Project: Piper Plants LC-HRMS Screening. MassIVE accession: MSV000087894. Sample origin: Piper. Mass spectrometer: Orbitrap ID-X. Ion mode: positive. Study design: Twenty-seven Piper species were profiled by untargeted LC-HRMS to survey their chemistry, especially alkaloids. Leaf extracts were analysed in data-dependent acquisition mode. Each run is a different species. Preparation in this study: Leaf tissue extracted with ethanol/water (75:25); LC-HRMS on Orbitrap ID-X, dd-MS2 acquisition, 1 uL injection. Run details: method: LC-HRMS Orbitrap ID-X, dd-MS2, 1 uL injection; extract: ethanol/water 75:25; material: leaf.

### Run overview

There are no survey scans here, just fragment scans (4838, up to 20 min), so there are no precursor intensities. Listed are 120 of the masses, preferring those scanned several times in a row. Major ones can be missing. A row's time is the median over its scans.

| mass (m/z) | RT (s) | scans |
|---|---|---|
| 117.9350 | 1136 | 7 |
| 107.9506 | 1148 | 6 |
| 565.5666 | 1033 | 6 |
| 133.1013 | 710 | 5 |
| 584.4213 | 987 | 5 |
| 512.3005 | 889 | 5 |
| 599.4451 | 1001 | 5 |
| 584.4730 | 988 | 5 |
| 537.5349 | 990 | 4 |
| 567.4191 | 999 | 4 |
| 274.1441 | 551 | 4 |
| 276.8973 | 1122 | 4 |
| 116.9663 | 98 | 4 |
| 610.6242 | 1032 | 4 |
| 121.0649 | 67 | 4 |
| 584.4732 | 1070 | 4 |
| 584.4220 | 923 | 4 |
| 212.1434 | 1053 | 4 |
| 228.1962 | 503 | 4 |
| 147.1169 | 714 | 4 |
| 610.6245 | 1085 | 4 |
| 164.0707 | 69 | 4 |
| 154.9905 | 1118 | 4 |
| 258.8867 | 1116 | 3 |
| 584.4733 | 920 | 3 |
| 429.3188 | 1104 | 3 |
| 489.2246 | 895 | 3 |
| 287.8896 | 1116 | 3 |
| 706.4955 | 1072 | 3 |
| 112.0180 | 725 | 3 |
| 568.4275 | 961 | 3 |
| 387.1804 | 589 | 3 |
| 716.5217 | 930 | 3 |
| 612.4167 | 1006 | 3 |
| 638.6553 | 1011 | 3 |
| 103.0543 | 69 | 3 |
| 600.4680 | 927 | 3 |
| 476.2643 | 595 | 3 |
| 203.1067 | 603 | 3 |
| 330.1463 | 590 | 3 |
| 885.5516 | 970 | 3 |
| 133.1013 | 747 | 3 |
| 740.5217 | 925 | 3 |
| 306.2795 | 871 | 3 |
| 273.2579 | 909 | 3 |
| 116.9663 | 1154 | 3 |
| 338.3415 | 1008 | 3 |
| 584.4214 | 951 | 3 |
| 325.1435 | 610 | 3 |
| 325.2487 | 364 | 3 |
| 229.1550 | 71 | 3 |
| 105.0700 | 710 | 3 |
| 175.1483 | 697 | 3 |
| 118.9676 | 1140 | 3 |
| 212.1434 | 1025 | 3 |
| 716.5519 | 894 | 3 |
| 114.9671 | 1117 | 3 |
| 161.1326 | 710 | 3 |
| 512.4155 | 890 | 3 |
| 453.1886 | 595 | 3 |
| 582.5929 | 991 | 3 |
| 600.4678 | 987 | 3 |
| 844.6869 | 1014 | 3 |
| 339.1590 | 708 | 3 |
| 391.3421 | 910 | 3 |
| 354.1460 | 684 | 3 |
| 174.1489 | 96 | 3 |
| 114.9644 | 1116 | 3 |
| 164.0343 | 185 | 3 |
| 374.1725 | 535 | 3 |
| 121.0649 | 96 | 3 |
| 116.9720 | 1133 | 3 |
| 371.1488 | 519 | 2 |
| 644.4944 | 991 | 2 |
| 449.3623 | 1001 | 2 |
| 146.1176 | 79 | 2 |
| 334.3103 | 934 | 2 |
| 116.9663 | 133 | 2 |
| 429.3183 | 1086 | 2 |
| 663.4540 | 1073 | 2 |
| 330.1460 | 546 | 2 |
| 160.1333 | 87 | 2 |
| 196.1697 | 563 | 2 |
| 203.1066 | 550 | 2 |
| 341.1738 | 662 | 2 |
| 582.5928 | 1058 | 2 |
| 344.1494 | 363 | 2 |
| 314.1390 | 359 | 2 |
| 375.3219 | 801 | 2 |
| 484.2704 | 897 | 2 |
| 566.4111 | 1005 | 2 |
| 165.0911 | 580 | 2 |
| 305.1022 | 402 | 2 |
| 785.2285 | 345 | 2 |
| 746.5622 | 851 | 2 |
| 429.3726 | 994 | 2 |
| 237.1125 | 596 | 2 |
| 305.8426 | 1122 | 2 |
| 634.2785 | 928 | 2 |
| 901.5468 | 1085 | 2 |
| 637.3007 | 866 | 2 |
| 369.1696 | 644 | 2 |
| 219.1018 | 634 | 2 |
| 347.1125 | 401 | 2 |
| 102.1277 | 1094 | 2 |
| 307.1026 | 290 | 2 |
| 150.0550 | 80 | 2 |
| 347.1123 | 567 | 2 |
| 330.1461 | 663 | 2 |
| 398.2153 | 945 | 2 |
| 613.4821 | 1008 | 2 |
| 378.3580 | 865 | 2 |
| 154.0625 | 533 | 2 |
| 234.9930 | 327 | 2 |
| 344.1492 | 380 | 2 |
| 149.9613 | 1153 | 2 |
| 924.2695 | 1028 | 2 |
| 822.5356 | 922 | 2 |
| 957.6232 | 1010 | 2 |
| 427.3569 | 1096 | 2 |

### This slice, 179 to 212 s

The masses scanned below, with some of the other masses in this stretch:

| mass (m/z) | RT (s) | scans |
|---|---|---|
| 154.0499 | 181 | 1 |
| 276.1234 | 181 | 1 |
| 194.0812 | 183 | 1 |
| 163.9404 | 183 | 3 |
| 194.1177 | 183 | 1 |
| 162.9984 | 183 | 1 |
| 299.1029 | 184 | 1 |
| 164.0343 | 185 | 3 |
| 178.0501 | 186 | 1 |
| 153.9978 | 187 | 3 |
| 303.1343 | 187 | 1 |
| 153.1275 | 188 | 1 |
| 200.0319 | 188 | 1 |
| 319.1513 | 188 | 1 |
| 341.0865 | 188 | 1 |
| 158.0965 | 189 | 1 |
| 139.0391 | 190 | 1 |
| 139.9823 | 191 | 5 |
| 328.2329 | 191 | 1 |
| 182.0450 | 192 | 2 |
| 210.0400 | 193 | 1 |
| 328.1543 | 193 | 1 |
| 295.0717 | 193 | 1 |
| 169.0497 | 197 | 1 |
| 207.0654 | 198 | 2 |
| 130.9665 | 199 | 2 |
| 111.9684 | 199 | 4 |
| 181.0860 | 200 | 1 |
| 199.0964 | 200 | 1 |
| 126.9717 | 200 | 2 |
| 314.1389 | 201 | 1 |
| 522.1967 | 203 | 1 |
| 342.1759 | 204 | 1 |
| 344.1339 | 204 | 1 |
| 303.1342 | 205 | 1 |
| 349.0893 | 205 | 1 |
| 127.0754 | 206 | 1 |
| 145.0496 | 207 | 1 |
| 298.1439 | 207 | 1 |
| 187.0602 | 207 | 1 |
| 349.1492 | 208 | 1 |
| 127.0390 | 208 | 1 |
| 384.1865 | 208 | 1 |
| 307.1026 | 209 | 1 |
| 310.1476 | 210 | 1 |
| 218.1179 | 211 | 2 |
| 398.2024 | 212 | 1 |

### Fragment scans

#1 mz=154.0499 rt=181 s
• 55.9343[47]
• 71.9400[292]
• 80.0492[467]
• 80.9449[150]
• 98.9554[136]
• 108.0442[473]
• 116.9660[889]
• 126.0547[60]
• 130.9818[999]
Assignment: Likely formula C7H7NO3 ([M+H]+, ion C7H8NO3+). Some main peaks are unassigned, so the spectrum may be mixed.

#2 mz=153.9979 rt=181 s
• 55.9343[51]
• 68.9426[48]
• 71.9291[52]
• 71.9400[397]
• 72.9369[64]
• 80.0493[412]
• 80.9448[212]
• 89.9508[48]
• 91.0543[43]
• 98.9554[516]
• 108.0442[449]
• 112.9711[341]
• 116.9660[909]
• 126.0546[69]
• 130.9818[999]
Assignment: Likely inorganic or metal-containing ion.

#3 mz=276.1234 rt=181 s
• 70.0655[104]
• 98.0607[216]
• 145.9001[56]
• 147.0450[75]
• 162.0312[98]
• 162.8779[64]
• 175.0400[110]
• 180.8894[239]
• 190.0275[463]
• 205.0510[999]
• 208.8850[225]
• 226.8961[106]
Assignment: Composition C15H18NO4+; not identified further. A better scan would help confirm this.

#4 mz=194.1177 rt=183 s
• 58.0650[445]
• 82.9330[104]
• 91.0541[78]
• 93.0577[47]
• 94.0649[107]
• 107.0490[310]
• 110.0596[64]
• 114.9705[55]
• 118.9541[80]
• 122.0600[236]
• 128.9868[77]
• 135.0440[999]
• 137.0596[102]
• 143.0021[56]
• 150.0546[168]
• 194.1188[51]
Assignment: [M]+ of C11H16NO2; a weak lead is (4-carboxyphenyl)methyl-trimethylazanium, C[N+](C)(C)Cc1ccc(C(=O)O)cc1 or something close to it.
Structure candidates for C11H16NO2 [M]+, most likely first:
  (4-carboxyphenyl)methyl-trimethylazanium, C[N+](C)(C)Cc1ccc(C(=O)O)cc1: 0.32
  (3-carboxyphenyl)methyl-trimethylazanium, C[N+](C)(C)Cc1cccc(C(=O)O)c1: 0.06
  not listed: 0.62
Assigned peaks:
  m/z 58.0650 C3H8N+
  m/z 91.0541 C7H7+
  m/z 94.0649 C6H8N+
  m/z 107.0490 C7H7O+ (C4H9NO lost)
  m/z 110.0596 C6H8NO+ (C5H8O lost)
  m/z 122.0600 C7H8NO+ (C4H8O lost)
  m/z 135.0440 C8H7O2+ (C3H9N lost)
  m/z 137.0596 C8H9O2+ (C3H7N lost)
  m/z 150.0546 C8H8NO2+ (C3H8 lost)
  m/z 194.1188 C11H16NO2+ (precursor)

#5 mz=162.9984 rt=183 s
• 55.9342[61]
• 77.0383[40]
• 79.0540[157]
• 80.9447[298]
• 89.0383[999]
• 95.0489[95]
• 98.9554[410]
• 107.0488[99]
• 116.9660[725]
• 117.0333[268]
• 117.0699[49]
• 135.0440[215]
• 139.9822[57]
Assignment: Likely inorganic or metal-containing ion. A better scan would help confirm this.

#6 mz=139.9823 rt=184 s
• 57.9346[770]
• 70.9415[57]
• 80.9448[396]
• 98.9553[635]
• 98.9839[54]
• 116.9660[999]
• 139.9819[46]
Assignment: Likely inorganic or metal-containing ion.

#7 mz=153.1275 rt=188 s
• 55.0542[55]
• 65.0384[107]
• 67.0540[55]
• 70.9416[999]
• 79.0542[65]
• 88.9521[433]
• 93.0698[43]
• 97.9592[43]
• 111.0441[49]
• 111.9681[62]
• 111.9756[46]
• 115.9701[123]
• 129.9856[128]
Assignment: Likely formula C10H16O ([M+H]+, ion C10H17O+). Some main peaks are unassigned, so the spectrum may be mixed.

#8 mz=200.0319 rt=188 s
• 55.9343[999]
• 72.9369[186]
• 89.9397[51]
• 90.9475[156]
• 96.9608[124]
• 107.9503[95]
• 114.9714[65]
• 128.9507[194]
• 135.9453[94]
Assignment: Composition C9H7NNaO3+; not identified further. Another ion of the same compound would help confirm this. Some main peaks are unassigned, so the spectrum may be mixed.

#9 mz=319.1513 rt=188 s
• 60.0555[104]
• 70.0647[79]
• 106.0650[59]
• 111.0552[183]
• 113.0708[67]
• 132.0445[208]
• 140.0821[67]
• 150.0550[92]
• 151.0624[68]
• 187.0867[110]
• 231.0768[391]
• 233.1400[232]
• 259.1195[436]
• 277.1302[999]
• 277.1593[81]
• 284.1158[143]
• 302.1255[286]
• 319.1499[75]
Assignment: Fragments with one fitting formula: 113.0708 C5H9N2O+, 111.0552 C5H7N2O+, 106.0650 C7H8N+, 70.0647 C4H8N+.

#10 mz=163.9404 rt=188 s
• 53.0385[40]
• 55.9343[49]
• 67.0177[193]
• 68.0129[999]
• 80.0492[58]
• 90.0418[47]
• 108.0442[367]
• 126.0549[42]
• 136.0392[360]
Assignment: Likely iron adduct ion: FeC2H4O5+. A better scan would help confirm this.

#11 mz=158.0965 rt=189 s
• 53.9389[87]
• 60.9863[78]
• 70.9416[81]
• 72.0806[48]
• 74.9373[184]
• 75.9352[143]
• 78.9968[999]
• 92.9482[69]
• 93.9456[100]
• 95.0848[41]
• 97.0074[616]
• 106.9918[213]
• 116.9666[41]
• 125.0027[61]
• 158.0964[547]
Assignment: Ion formula probably C11H12N+. This spectrum alone may not be enough to confirm it. Some main peaks are unassigned, so the spectrum may be mixed.

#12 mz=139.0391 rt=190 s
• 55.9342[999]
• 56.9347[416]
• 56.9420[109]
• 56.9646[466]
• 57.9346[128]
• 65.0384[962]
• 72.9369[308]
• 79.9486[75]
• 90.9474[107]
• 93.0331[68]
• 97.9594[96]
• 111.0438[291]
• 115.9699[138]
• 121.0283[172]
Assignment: Ion formula probably C7H7O3+. Some main peaks are unassigned, so the spectrum may be mixed.

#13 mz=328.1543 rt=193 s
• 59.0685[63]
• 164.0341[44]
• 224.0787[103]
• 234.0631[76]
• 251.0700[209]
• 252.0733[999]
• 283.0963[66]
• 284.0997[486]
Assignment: Composition C19H22NO4+; not identified further. A better scan would help confirm this. Some main peaks are unassigned, so the spectrum may be mixed.

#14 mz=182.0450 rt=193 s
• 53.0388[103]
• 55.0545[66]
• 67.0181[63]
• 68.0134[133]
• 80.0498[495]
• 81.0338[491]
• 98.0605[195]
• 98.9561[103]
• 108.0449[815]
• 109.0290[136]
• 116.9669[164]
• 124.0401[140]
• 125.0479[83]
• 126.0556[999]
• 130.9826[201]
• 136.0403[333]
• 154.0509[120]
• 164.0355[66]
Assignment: Likely formula C8H7NO4 ([M+H]+, ion C8H8NO4+).
Structure candidates for C8H7NO4 [M+H]+, most likely first:
  O=C1Nc2ccc(O)cc2OC1O: 0.23
  not listed: 0.77
Assigned peaks:
  m/z 53.0388 C4H5+
  m/z 67.0181 C4H3O+
  m/z 68.0134 C3H2NO+
  m/z 80.0498 C5H6N+
  m/z 81.0338 C5H5O+
  m/z 98.0605 C5H8NO+ (C3O3 lost)
  m/z 108.0449 C6H6NO+ (C2H2O3 lost)
  m/z 109.0290 C6H5O2+ (C2H3NO2 lost)
  m/z 126.0556 C6H8NO2+ (C2O2 lost)

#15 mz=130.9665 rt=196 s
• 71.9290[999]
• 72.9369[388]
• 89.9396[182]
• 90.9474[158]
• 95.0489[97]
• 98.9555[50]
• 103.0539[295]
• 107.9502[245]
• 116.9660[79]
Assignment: Likely inorganic or metal-containing ion.

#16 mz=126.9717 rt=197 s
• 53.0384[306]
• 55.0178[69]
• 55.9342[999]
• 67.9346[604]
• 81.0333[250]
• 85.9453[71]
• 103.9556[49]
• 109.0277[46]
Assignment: Likely iron adduct ion: FeC3H5NO+.

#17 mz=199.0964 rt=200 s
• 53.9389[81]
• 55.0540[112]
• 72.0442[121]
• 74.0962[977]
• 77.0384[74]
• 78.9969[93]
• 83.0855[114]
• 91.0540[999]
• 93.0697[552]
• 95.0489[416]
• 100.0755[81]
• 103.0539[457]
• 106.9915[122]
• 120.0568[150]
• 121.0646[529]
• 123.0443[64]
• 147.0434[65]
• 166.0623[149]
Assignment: Likely formula C10H14O4 ([M+H]+, ion C10H15O4+).
Assigned peaks:
  m/z 55.0540 C4H7+
  m/z 77.0384 C6H5+
  m/z 83.0855 C6H11+
  m/z 91.0540 C7H7+
  m/z 93.0697 C7H9+
  m/z 95.0489 C6H7O+
  m/z 103.0539 C8H7+
  m/z 120.0568 C8H8O+•
  m/z 121.0646 C8H9O+ (C2H6O3 lost)
  m/z 123.0443 C7H7O2+ (C3H8O2 lost)
  m/z 147.0434 C9H7O2+
  m/z 166.0623 C9H10O3+•

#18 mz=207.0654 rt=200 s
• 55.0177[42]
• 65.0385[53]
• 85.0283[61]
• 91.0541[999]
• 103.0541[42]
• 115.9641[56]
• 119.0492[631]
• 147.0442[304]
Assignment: Composition C11H11O4+; not identified further. Class: Cinnamic acids and derivatives.
Assigned peaks:
  m/z 55.0177 C3H3O+
  m/z 65.0385 C5H5+
  m/z 85.0283 C4H5O2+
  m/z 91.0541 C7H7+
  m/z 103.0541 C8H7+
  m/z 119.0492 C8H7O+ (C3H4O3 lost)
  m/z 147.0442 C9H7O2+ (C2H4O2 lost)

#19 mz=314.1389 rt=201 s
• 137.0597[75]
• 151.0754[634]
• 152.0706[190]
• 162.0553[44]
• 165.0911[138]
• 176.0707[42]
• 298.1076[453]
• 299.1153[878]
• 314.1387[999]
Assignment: Likely formula C18H19NO4 ([M+H]+, ion C18H20NO4+).
Assigned peaks:
  m/z 137.0597 C8H9O2+
  m/z 151.0754 C9H11O2+
  m/z 152.0706 C8H10NO2+
  m/z 162.0553 C9H8NO2+
  m/z 165.0911 C10H13O2+
  m/z 176.0707 C10H10NO2+
  m/z 298.1076 C17H16NO4+ (CH4 lost)
  m/z 299.1153 C17H17NO4+•
  m/z 314.1387 C18H20NO4+ (precursor)

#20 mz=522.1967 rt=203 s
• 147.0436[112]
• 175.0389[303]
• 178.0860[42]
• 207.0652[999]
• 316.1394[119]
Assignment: Likely formula C25H31NO11 ([M+H]+, ion C25H32NO11+).
Assigned peaks:
  m/z 147.0436 C9H7O2+
  m/z 175.0389 C10H7O3+
  m/z 178.0860 C10H12NO2+
  m/z 207.0652 C11H11O4+
  m/z 316.1394 C14H22NO7+

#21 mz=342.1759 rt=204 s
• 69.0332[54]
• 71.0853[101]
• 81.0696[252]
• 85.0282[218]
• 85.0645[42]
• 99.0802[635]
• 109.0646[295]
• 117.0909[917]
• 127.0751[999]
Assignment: Likely formula C13H24O9 ([M+NH4]+, ion C13H28NO9+).
Assigned peaks:
  m/z 69.0332 C4H5O+
  m/z 71.0853 C5H11+
  m/z 81.0696 C6H9+
  m/z 85.0282 C4H5O2+
  m/z 85.0645 C5H9O+
  m/z 99.0802 C6H11O+
  m/z 109.0646 C7H9O+
  m/z 117.0909 C6H13O2+
  m/z 127.0751 C7H11O2+

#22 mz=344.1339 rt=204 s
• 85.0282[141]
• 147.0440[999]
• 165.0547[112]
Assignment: [M+NH4]+ of C15H18O8; a weak lead is Coumaroyl Hexoside, O=C(C=Cc1ccc(O)cc1)OC1OC(CO)C(O)C(O)C1O or something close to it.
Assigned peaks:
  m/z 85.0282 C4H5O2+
  m/z 147.0440 C9H7O2+
  m/z 165.0547 C9H9O3+

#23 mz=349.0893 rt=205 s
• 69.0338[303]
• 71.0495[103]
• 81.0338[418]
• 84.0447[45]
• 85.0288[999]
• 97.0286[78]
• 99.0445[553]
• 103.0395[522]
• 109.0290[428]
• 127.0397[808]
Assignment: Appears at about the same time as scan 22, and together they fit one molecule, C15H18O8, as [M+NH4]+ there and [M+Na]+ here. [M+Na]+ of C15H18O8; a weak lead is Coumaroyl Hexoside, O=C(C=Cc1ccc(O)cc1)OC1OC(CO)C(O)C(O)C1O or something close to it. Class: Cinnamic acids and derivatives. Another ion of the same compound would help confirm this.
Assigned peaks:
  m/z 69.0338 C4H5O+
  m/z 71.0495 C4H7O+
  m/z 81.0338 C5H5O+
  m/z 85.0288 C4H5O2+
  m/z 97.0286 C5H5O2+
  m/z 99.0445 C5H7O2+
  m/z 103.0395 C4H7O3+
  m/z 109.0290 C6H5O2+
  m/z 127.0397 C6H7O3+

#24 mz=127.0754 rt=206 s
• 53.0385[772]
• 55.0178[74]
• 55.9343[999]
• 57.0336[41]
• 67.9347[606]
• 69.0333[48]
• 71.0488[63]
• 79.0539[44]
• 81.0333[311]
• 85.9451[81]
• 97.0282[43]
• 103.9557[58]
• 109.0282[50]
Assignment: Likely formula C7H10O2 ([M+H]+, ion C7H11O2+). Some main peaks are unassigned, so the spectrum may be mixed.

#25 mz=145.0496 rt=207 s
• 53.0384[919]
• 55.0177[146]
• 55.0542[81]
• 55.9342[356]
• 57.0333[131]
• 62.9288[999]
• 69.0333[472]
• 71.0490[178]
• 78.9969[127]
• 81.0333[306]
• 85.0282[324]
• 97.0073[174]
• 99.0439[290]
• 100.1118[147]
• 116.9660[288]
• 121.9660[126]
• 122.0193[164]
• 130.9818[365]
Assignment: Composition C6H9O4+; not identified further. Possibly formed in the source.
Assigned peaks:
  m/z 53.0384 C4H5+ (C2H4O4 lost)
  m/z 55.0177 C3H3O+ (C3H6O3 lost)
  m/z 55.0542 C4H7+ (C2H2O4 lost)
  m/z 57.0333 C3H5O+ (C3H4O3 lost)
  m/z 69.0333 C4H5O+ (C2H4O3 lost)
  m/z 71.0490 C4H7O+ (C2H2O3 lost)
  m/z 81.0333 C5H5O+ (CH2O2 + H2O lost)
  m/z 85.0282 C4H5O2+ (C2H4O2 lost)
  m/z 99.0439 C5H7O2+ (CH2O2 lost)

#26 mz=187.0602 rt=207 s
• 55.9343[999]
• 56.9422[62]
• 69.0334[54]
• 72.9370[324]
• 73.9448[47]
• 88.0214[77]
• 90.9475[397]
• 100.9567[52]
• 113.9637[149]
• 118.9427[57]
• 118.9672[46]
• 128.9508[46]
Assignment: Ion formula probably C8H11O5+. Another ion of the same compound would help confirm this. Some main peaks are unassigned, so the spectrum may be mixed.

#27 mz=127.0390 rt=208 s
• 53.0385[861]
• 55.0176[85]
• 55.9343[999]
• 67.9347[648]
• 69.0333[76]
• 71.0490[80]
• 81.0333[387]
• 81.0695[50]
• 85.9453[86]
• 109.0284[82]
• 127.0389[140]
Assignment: Composition C6H7O3+; not identified further. Possibly formed in the source. Some main peaks are unassigned, so the spectrum may be mixed.

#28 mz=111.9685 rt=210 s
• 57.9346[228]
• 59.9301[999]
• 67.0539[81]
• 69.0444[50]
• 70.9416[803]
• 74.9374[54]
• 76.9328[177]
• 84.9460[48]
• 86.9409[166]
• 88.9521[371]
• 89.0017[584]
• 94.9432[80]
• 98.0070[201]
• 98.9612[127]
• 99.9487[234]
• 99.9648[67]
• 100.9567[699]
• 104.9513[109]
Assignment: Likely inorganic or metal-containing ion.

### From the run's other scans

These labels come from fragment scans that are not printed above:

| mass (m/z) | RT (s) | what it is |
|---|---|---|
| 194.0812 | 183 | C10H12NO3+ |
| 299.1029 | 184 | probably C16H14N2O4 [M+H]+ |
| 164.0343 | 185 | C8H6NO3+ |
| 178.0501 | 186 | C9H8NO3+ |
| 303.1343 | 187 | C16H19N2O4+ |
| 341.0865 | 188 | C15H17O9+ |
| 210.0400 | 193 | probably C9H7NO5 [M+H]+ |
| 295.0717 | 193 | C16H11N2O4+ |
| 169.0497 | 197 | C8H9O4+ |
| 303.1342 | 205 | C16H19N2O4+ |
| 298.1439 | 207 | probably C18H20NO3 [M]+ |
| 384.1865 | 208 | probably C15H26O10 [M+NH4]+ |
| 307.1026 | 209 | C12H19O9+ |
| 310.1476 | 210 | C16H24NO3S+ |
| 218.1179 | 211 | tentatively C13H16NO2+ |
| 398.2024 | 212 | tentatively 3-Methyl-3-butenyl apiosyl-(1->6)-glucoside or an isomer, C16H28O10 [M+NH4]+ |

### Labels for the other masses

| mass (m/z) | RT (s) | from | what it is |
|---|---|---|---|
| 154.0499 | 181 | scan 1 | probably C7H7NO3 [M+H]+ (the spectrum may be mixed) |
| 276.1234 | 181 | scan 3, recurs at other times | probably C15H18NO4+ (perhaps background, or a peak's tail) |
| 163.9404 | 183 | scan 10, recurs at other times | probably an iron adduct ion (perhaps background, or a peak's tail) |
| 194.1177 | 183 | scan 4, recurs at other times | tentatively (4-carboxyphenyl)methyl-trimethylazanium or an isomer, C11H16NO2 [M]+, usually a lab contaminant (perhaps background, or a peak's tail) |
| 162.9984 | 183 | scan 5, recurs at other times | probably an inorganic or metal-containing ion (perhaps background, or a peak's tail) |
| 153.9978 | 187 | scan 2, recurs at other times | probably an inorganic or metal-containing ion (perhaps background, or a peak's tail) |
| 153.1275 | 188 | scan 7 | probably C10H16O [M+H]+ (the spectrum may be mixed) |
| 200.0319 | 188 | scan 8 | probably C9H7NNaO3+ (the spectrum may be mixed) |
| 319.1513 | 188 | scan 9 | unassigned |
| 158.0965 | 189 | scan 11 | tentatively C11H12N+ (the spectrum may be mixed) |
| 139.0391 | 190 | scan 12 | tentatively C7H7O3+ (the spectrum may be mixed) |
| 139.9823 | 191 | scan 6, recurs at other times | probably an inorganic or metal-containing ion (perhaps background, or a peak's tail) |
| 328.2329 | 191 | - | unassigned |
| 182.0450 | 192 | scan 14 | probably C8H7NO4 [M+H]+ |
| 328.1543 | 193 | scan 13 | probably C19H22NO4+ (the spectrum may be mixed) |
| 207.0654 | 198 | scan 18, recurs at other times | C11H11O4+ (perhaps background, or a peak's tail) |
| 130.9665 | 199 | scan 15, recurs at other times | probably an inorganic or metal-containing ion (perhaps background, or a peak's tail) |
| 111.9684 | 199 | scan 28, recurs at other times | probably an inorganic or metal-containing ion (perhaps background, or a peak's tail) |
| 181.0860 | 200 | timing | probably [M+H-H2O]+ of the molecule that gives 199.0964 (C10H14O4) |
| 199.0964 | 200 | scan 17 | probably C10H14O4 [M+H]+ |
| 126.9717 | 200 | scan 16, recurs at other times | probably an iron adduct ion (perhaps background, or a peak's tail) |
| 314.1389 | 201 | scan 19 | probably C18H19NO4 [M+H]+ |
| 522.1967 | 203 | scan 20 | probably C25H31NO11 [M+H]+ |
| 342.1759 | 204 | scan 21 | probably C13H24O9 [M+NH4]+ |
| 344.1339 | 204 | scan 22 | tentatively Coumaroyl Hexoside or an isomer, C15H18O8 [M+NH4]+ |
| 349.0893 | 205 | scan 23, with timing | probably [M+Na]+ of the molecule that gives 344.1339 (tentatively Coumaroyl Hexoside or an isomer) |
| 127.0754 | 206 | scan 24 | probably C7H10O2 [M+H]+ (the spectrum may be mixed) |
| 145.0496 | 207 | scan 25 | C6H9O4+ |
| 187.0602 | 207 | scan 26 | tentatively C8H11O5+ (the spectrum may be mixed) |
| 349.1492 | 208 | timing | probably [M+H-H2O]+ of the molecule that gives 384.1865 (C15H26O10) |
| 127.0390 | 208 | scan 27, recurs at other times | probably C6H7O3+ (the spectrum may be mixed) (perhaps background, or a peak's tail) |

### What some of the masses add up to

- At 200 s, 2 masses probably come from one molecule, C10H14O4: 199.0964 [M+H]+ and 181.0860 [M+H-H2O]+.
- At 204 s, 2 masses probably come from one molecule, tentatively Coumaroyl Hexoside or an isomer (C15H18O8): 344.1339 [M+NH4]+ and 349.0893 [M+Na]+.
- At 208 s, 2 masses probably come from one molecule, C15H26O10: 384.1865 [M+NH4]+ and 349.1492 [M+H-H2O]+.